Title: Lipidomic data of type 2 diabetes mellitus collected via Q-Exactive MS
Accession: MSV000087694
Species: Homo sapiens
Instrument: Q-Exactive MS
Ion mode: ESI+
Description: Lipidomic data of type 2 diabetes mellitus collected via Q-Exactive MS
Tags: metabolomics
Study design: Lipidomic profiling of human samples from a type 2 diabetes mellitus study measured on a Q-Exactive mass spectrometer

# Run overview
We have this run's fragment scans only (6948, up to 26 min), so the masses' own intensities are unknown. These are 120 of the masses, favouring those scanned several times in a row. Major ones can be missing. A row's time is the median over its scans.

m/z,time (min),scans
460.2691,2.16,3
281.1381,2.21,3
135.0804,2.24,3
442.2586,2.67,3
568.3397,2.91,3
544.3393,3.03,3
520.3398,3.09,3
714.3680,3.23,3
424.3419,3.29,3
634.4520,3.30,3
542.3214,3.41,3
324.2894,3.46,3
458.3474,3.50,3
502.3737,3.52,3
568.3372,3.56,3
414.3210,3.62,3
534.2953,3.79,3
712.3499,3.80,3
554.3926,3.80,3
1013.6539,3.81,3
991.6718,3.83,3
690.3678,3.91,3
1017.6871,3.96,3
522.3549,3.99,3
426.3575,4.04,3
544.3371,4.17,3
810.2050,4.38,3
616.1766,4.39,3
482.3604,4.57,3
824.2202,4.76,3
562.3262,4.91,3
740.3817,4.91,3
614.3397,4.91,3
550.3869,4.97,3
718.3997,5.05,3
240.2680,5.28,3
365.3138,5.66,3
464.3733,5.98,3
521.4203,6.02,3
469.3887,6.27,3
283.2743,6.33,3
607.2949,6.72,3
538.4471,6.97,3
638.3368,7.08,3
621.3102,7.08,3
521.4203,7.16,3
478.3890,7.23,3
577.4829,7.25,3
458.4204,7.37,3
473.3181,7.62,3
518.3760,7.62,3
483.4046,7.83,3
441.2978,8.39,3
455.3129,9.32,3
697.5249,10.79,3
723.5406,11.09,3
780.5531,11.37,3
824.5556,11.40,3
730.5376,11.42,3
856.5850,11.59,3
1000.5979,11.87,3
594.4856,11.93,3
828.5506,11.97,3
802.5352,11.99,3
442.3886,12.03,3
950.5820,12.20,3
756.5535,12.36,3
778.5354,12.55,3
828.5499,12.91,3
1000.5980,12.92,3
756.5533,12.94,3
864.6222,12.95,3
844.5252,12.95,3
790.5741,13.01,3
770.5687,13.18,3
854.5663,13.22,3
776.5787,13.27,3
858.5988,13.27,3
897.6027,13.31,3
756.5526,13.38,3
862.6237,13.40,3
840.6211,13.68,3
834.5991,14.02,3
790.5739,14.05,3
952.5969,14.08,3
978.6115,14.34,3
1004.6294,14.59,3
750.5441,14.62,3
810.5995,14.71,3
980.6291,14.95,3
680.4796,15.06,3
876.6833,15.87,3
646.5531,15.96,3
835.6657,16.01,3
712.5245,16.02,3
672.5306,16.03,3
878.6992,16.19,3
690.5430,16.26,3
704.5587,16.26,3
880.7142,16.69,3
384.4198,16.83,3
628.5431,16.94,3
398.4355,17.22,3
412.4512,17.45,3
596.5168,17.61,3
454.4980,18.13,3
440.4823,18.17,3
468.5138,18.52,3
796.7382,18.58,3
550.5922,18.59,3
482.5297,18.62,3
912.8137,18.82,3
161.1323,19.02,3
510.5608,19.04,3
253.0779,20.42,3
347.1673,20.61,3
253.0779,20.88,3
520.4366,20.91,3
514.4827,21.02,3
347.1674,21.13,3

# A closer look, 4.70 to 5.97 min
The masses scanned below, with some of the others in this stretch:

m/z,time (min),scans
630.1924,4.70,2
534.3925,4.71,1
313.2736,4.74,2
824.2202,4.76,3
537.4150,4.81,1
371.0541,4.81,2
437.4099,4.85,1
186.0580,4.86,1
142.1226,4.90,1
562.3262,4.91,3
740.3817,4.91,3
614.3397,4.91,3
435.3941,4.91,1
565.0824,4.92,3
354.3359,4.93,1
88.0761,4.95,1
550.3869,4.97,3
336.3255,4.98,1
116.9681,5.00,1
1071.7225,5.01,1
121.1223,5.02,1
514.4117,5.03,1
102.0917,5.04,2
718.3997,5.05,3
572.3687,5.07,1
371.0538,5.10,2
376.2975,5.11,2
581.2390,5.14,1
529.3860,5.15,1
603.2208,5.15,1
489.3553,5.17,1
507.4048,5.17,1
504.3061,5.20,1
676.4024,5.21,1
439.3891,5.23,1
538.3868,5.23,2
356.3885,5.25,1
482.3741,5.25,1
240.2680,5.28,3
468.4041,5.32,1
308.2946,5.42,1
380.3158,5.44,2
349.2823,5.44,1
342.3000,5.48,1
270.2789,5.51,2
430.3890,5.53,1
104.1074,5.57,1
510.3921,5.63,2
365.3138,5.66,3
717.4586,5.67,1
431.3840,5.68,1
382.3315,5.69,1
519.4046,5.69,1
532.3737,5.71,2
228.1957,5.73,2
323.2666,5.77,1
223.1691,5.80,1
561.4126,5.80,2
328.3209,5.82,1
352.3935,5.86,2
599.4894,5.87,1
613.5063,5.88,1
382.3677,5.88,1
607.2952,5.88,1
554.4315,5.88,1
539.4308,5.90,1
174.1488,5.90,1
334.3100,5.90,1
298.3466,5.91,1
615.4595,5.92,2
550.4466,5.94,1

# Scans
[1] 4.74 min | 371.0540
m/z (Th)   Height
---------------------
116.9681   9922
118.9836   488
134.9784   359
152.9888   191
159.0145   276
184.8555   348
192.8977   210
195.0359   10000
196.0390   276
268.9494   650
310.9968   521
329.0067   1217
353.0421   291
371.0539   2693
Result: Reads as metal adduct ion. (p = 0.78)

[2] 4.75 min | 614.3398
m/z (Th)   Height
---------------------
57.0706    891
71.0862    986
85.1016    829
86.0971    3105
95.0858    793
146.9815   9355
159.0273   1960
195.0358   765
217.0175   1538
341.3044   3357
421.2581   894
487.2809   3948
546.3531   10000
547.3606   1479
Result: Low-mass fragments fit 95.0858 C7H11+, 86.0971 C5H12N+, 85.1016 C6H13+, 71.0862 C5H11+, 57.0706 C4H9+.

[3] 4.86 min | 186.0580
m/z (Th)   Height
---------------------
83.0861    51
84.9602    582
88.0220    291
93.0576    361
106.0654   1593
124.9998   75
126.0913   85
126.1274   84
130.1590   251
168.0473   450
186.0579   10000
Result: Best ion formula, uncertain: C8H12NO2S+. (p = 0.62).
Fragment ions: 88.0220: C3H6NS+ loss of C5H6O2; 93.0576: C6H7N+•; 106.0654: C7H8N+ loss of CH4O2S; 126.0913: C7H12NO+ loss of COS; 168.0473: C8H10NOS+ loss of H2O; 186.0579: C8H12NO2S+ (precursor)

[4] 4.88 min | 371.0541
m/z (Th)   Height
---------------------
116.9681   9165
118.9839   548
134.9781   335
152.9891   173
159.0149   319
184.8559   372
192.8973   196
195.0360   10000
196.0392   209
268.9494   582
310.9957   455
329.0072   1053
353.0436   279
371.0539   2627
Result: Reads as metal adduct ion. (p = 0.78)

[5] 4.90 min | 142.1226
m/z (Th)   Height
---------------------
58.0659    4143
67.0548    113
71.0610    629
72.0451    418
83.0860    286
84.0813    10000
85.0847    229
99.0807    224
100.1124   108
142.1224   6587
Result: Likely formula C8H15NO ([M+H]+, ion C8H16NO+). (p = 0.72).
Fragment ions: 58.0659: C3H8N+ loss of C5H8O; 72.0451: C3H6NO+ loss of C5H10; 84.0813: C5H10N+ loss of C3H6O; 142.1224: C8H16NO+ (precursor)

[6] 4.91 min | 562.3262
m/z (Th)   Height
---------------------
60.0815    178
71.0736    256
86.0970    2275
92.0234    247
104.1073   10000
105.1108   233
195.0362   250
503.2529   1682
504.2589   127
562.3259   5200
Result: A weak lead: LPC 18:0, C26H54NO7P, [M+K]+. (p = 0.56).
Fragment ions: 86.0970: C5H12N+; 104.1073: C5H14NO+; 562.3259: C26H54KNO7P+ (precursor)

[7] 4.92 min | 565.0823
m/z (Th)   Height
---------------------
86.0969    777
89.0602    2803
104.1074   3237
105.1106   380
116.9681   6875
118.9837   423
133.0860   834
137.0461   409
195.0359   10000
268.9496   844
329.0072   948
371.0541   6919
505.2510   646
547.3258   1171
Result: Low-mass fragments fit 133.0860 C6H13O3+, 104.1074 C5H14NO+, 89.0602 C4H9O2+, 86.0969 C5H12N+.

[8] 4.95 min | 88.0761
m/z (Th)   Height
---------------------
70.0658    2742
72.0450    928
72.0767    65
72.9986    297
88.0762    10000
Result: The ion is C4H10NO+. (p = 0.92).
Chance of each structure: 0.28 Diethanolamine, OCCNCCO as [M+H-H2O]+; 0.05 1,2-dimethylaziridin-2-ol, CN1CC1(C)O as [M+H]+; 0.04 2-(1-Aziridinyl)ethanol, OCCN1CC1 as [M+H]+; 0.63 not listed
Fragment ions: 70.0658: C4H8N+ loss of H2O; 72.0450: C3H6NO+ loss of CH4; 88.0762: C4H10NO+ (precursor)

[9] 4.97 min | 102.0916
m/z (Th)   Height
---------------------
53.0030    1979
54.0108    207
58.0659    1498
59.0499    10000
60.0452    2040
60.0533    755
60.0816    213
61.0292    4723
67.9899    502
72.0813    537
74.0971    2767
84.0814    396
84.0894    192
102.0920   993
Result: Best ion formula, uncertain: C5H12NO+. (p = 0.90).
Fragment ions: 58.0659: C3H8N+ loss of C2H4O; 59.0499: C3H7O+ loss of C2H5N; 60.0452: C2H6NO+ loss of C3H6; 72.0813: C4H10N+ loss of CH2O; 74.0971: C4H12N+ loss of CO; 102.0920: C5H12NO+ (precursor)

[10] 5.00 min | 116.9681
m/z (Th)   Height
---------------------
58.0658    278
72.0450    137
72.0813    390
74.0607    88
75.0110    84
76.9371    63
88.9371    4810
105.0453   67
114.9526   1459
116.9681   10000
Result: Reads as inorganic or metal-containing ion. (p = 0.80)

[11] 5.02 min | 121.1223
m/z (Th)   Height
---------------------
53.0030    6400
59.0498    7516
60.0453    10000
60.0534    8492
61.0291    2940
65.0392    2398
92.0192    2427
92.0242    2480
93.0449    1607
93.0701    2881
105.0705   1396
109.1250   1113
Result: No annotation.

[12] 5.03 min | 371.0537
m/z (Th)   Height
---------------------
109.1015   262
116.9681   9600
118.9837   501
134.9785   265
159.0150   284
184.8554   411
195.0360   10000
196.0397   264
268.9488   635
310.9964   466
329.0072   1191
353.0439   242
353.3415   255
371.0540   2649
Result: Reads as metal adduct ion. (p = 0.78)

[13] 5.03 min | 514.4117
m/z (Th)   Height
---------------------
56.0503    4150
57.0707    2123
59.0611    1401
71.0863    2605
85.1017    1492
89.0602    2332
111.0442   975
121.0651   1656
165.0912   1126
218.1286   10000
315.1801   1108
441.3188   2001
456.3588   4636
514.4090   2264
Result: Low-mass fragments fit 121.0651 C8H9O+, 111.0442 C6H7O2+, 89.0602 C4H9O2+, 85.1017 C6H13+, 59.0611 C2H7N2+.

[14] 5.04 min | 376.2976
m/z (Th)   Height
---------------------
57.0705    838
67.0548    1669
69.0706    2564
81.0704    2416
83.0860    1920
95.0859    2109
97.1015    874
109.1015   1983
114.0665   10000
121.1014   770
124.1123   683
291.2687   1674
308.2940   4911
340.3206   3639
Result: Best ion formula, uncertain: C22H43KNO+. This ion alone may not settle the call.

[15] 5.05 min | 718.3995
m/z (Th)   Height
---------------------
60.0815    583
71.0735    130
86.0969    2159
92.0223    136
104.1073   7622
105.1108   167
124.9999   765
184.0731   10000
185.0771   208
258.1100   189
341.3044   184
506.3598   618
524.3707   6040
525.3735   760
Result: Low-mass fragments fit 104.1073 C5H14NO+, 86.0969 C5H12N+.

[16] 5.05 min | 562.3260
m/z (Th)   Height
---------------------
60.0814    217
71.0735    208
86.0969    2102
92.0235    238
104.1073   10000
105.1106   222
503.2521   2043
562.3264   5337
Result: A weak lead: LPC 18:0, C26H54NO7P, [M+K]+. (p = 0.56).
Fragment ions: 86.0969: C5H12N+; 104.1073: C5H14NO+; 562.3264: C26H54KNO7P+ (precursor)

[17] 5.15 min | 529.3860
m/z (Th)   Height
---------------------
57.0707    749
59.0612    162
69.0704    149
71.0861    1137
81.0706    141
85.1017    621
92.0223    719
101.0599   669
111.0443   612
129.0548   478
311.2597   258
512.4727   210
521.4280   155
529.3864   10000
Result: Low-mass fragments fit 129.0548 C6H9O3+, 111.0443 C6H7O2+, 101.0599 C5H9O2+, 85.1017 C6H13+, 81.0706 C6H9+, 71.0861 C5H11+, 69.0704 C5H9+.

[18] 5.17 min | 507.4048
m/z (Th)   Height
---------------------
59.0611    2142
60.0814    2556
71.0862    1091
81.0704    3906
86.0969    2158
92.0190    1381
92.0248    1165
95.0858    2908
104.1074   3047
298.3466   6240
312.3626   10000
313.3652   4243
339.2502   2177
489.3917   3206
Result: Low-mass fragments fit 104.1074 C5H14NO+, 95.0858 C7H11+, 92.0248 C4H2N3+, 86.0969 C5H12N+, 81.0704 C6H9+, 71.0862 C5H11+, 60.0814 C3H10N+, 59.0611 C2H7N2+.

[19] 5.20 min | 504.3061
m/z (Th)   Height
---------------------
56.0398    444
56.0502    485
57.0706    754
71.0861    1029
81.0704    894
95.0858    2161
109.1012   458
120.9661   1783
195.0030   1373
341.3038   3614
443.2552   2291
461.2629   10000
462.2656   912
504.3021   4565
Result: The ion is C23H48NNaO7P+.

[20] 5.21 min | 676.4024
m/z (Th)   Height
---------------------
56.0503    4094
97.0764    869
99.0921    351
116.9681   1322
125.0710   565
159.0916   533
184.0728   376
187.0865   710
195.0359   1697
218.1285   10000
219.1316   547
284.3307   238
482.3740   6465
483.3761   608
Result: Low-mass fragments fit 159.0916 C10H11N2+, 125.0710 C6H9N2O+, 97.0764 C5H9N2+.

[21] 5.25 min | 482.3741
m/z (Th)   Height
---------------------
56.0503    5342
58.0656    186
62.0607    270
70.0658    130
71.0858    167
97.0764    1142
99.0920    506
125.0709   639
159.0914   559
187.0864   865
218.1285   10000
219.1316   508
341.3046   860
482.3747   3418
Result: Low-mass fragments fit 125.0709 C6H9N2O+, 99.0920 C5H11N2+, 97.0764 C5H9N2+.

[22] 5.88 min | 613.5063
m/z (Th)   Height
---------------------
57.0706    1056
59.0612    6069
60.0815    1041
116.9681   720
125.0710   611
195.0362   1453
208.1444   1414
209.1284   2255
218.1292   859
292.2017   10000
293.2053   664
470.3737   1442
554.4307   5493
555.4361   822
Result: Low-mass fragments fit 125.0710 C6H9N2O+, 60.0815 C3H10N+.

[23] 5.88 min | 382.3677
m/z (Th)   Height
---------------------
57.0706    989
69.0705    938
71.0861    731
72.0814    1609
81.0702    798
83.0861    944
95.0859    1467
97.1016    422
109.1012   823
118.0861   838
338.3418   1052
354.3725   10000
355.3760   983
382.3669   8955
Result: The ion is C24H48NO2+.

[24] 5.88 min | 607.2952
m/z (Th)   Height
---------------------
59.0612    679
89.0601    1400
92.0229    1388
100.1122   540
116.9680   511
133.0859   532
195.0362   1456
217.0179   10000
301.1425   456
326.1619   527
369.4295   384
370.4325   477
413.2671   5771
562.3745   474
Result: Low-mass fragments fit 133.0859 C6H13O3+, 100.1122 C6H14N+, 89.0601 C4H9O2+.

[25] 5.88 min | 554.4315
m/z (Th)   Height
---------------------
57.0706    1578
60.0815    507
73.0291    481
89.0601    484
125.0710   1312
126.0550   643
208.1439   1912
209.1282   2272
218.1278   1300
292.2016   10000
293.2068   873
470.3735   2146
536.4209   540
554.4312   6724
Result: Low-mass fragments fit 126.0550 C6H8NO2+, 125.0710 C6H9N2O+, 57.0706 C4H9+.

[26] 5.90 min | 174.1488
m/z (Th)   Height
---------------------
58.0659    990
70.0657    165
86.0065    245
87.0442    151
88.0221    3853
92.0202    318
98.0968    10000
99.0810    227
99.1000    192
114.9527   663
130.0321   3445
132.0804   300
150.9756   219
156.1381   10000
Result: The ion is C9H20NO2+. (p = 1.00).
Fragment ions: 58.0659: C3H8N+; 98.0968: C6H12N+ loss of C3H8O2; 156.1381: C9H18NO+ loss of H2O

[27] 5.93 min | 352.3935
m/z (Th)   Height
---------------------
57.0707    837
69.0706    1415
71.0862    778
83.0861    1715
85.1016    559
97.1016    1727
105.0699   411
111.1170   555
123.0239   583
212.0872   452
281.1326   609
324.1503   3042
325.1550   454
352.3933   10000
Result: Best ion formula, uncertain: C24H50N+. (p = 0.61).
Chance of each structure for C24H49N [M+H]+: 0.11 CCCCCCCCCCCCCCC=CCCCCCCCCN (in silico); 0.89 not listed
Fragment ions: 57.0707: C4H9+; 69.0706: C5H9+; 71.0862: C5H11+; 83.0861: C6H11+; 85.1016: C6H13+; 97.1016: C7H13+; 111.1170: C8H15+; 352.3933: C24H50N+ (precursor)

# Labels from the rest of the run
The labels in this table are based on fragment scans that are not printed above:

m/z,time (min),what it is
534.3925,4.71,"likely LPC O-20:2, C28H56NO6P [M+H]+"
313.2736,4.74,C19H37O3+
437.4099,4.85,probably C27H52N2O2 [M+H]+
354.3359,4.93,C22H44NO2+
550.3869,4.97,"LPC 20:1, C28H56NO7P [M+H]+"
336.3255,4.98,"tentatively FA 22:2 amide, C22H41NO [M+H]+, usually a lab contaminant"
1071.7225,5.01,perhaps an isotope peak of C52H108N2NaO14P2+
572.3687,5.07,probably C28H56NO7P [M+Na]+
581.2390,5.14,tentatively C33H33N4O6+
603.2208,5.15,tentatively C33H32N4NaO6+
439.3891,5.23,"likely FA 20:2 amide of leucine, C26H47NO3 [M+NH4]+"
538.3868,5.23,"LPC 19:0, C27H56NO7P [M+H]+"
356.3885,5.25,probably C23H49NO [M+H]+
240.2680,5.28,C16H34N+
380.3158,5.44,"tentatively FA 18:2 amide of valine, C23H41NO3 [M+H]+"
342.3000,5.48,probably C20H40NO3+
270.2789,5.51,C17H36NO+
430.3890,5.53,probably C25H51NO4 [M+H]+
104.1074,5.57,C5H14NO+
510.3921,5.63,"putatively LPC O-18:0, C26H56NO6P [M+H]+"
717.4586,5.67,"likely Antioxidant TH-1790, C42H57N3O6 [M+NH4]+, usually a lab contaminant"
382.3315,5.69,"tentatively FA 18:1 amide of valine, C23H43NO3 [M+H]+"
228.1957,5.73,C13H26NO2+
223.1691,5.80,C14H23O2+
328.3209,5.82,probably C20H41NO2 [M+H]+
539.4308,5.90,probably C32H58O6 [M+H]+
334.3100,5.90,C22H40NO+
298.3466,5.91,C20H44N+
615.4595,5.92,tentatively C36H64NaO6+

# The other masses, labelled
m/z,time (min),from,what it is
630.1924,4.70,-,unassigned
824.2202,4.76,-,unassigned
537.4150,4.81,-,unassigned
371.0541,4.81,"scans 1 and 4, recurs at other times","probably a metal adduct ion (perhaps background, or a peak's tail)"
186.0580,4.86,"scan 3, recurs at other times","tentatively C8H12NO2S+ (perhaps background, or a peak's tail)"
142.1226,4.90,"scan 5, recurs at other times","probably C8H15NO [M+H]+ (perhaps background, or a peak's tail)"
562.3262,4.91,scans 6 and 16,"tentatively LPC 18:0, C26H54NO7P [M+K]+"
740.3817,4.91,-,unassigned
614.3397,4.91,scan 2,unassigned
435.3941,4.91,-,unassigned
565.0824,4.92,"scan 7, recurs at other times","unassigned (perhaps background, or a peak's tail)"
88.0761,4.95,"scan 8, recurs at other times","C4H10NO+ (perhaps background, or a peak's tail)"
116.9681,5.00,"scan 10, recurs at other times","probably an inorganic or metal-containing ion (perhaps background, or a peak's tail)"
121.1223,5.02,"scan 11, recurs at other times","unassigned (perhaps background, or a peak's tail)"
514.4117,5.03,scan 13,unassigned
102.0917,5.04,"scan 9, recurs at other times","tentatively C5H12NO+ (perhaps background, or a peak's tail)"
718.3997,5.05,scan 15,unassigned
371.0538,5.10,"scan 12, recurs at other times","probably a metal adduct ion (perhaps background, or a peak's tail)"
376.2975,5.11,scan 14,tentatively C22H43KNO+
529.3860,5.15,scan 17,unassigned
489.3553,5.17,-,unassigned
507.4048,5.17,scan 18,unassigned
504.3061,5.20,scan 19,probably C23H48NNaO7P+
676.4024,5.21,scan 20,unassigned
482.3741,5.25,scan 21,unassigned
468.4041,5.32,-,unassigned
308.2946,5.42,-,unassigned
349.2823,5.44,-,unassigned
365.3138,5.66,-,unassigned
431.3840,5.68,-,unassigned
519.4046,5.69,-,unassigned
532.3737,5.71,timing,probably [M+Na]+ of the molecule that gives 510.3921 (putatively LPC O-18:0)
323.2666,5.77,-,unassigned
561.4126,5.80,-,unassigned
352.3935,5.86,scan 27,tentatively C24H50N+
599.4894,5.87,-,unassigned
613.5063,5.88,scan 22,unassigned
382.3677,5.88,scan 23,probably C24H48NO2+
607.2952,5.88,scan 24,unassigned
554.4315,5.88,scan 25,unassigned
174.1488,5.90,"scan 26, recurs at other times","C9H20NO2+ (perhaps background, or a peak's tail)"
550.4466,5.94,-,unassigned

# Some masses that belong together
- At 5.63 min, 2 masses probably come from one molecule, putatively LPC O-18:0 (C26H56NO6P): 510.3921 [M+H]+ and 532.3737 [M+Na]+.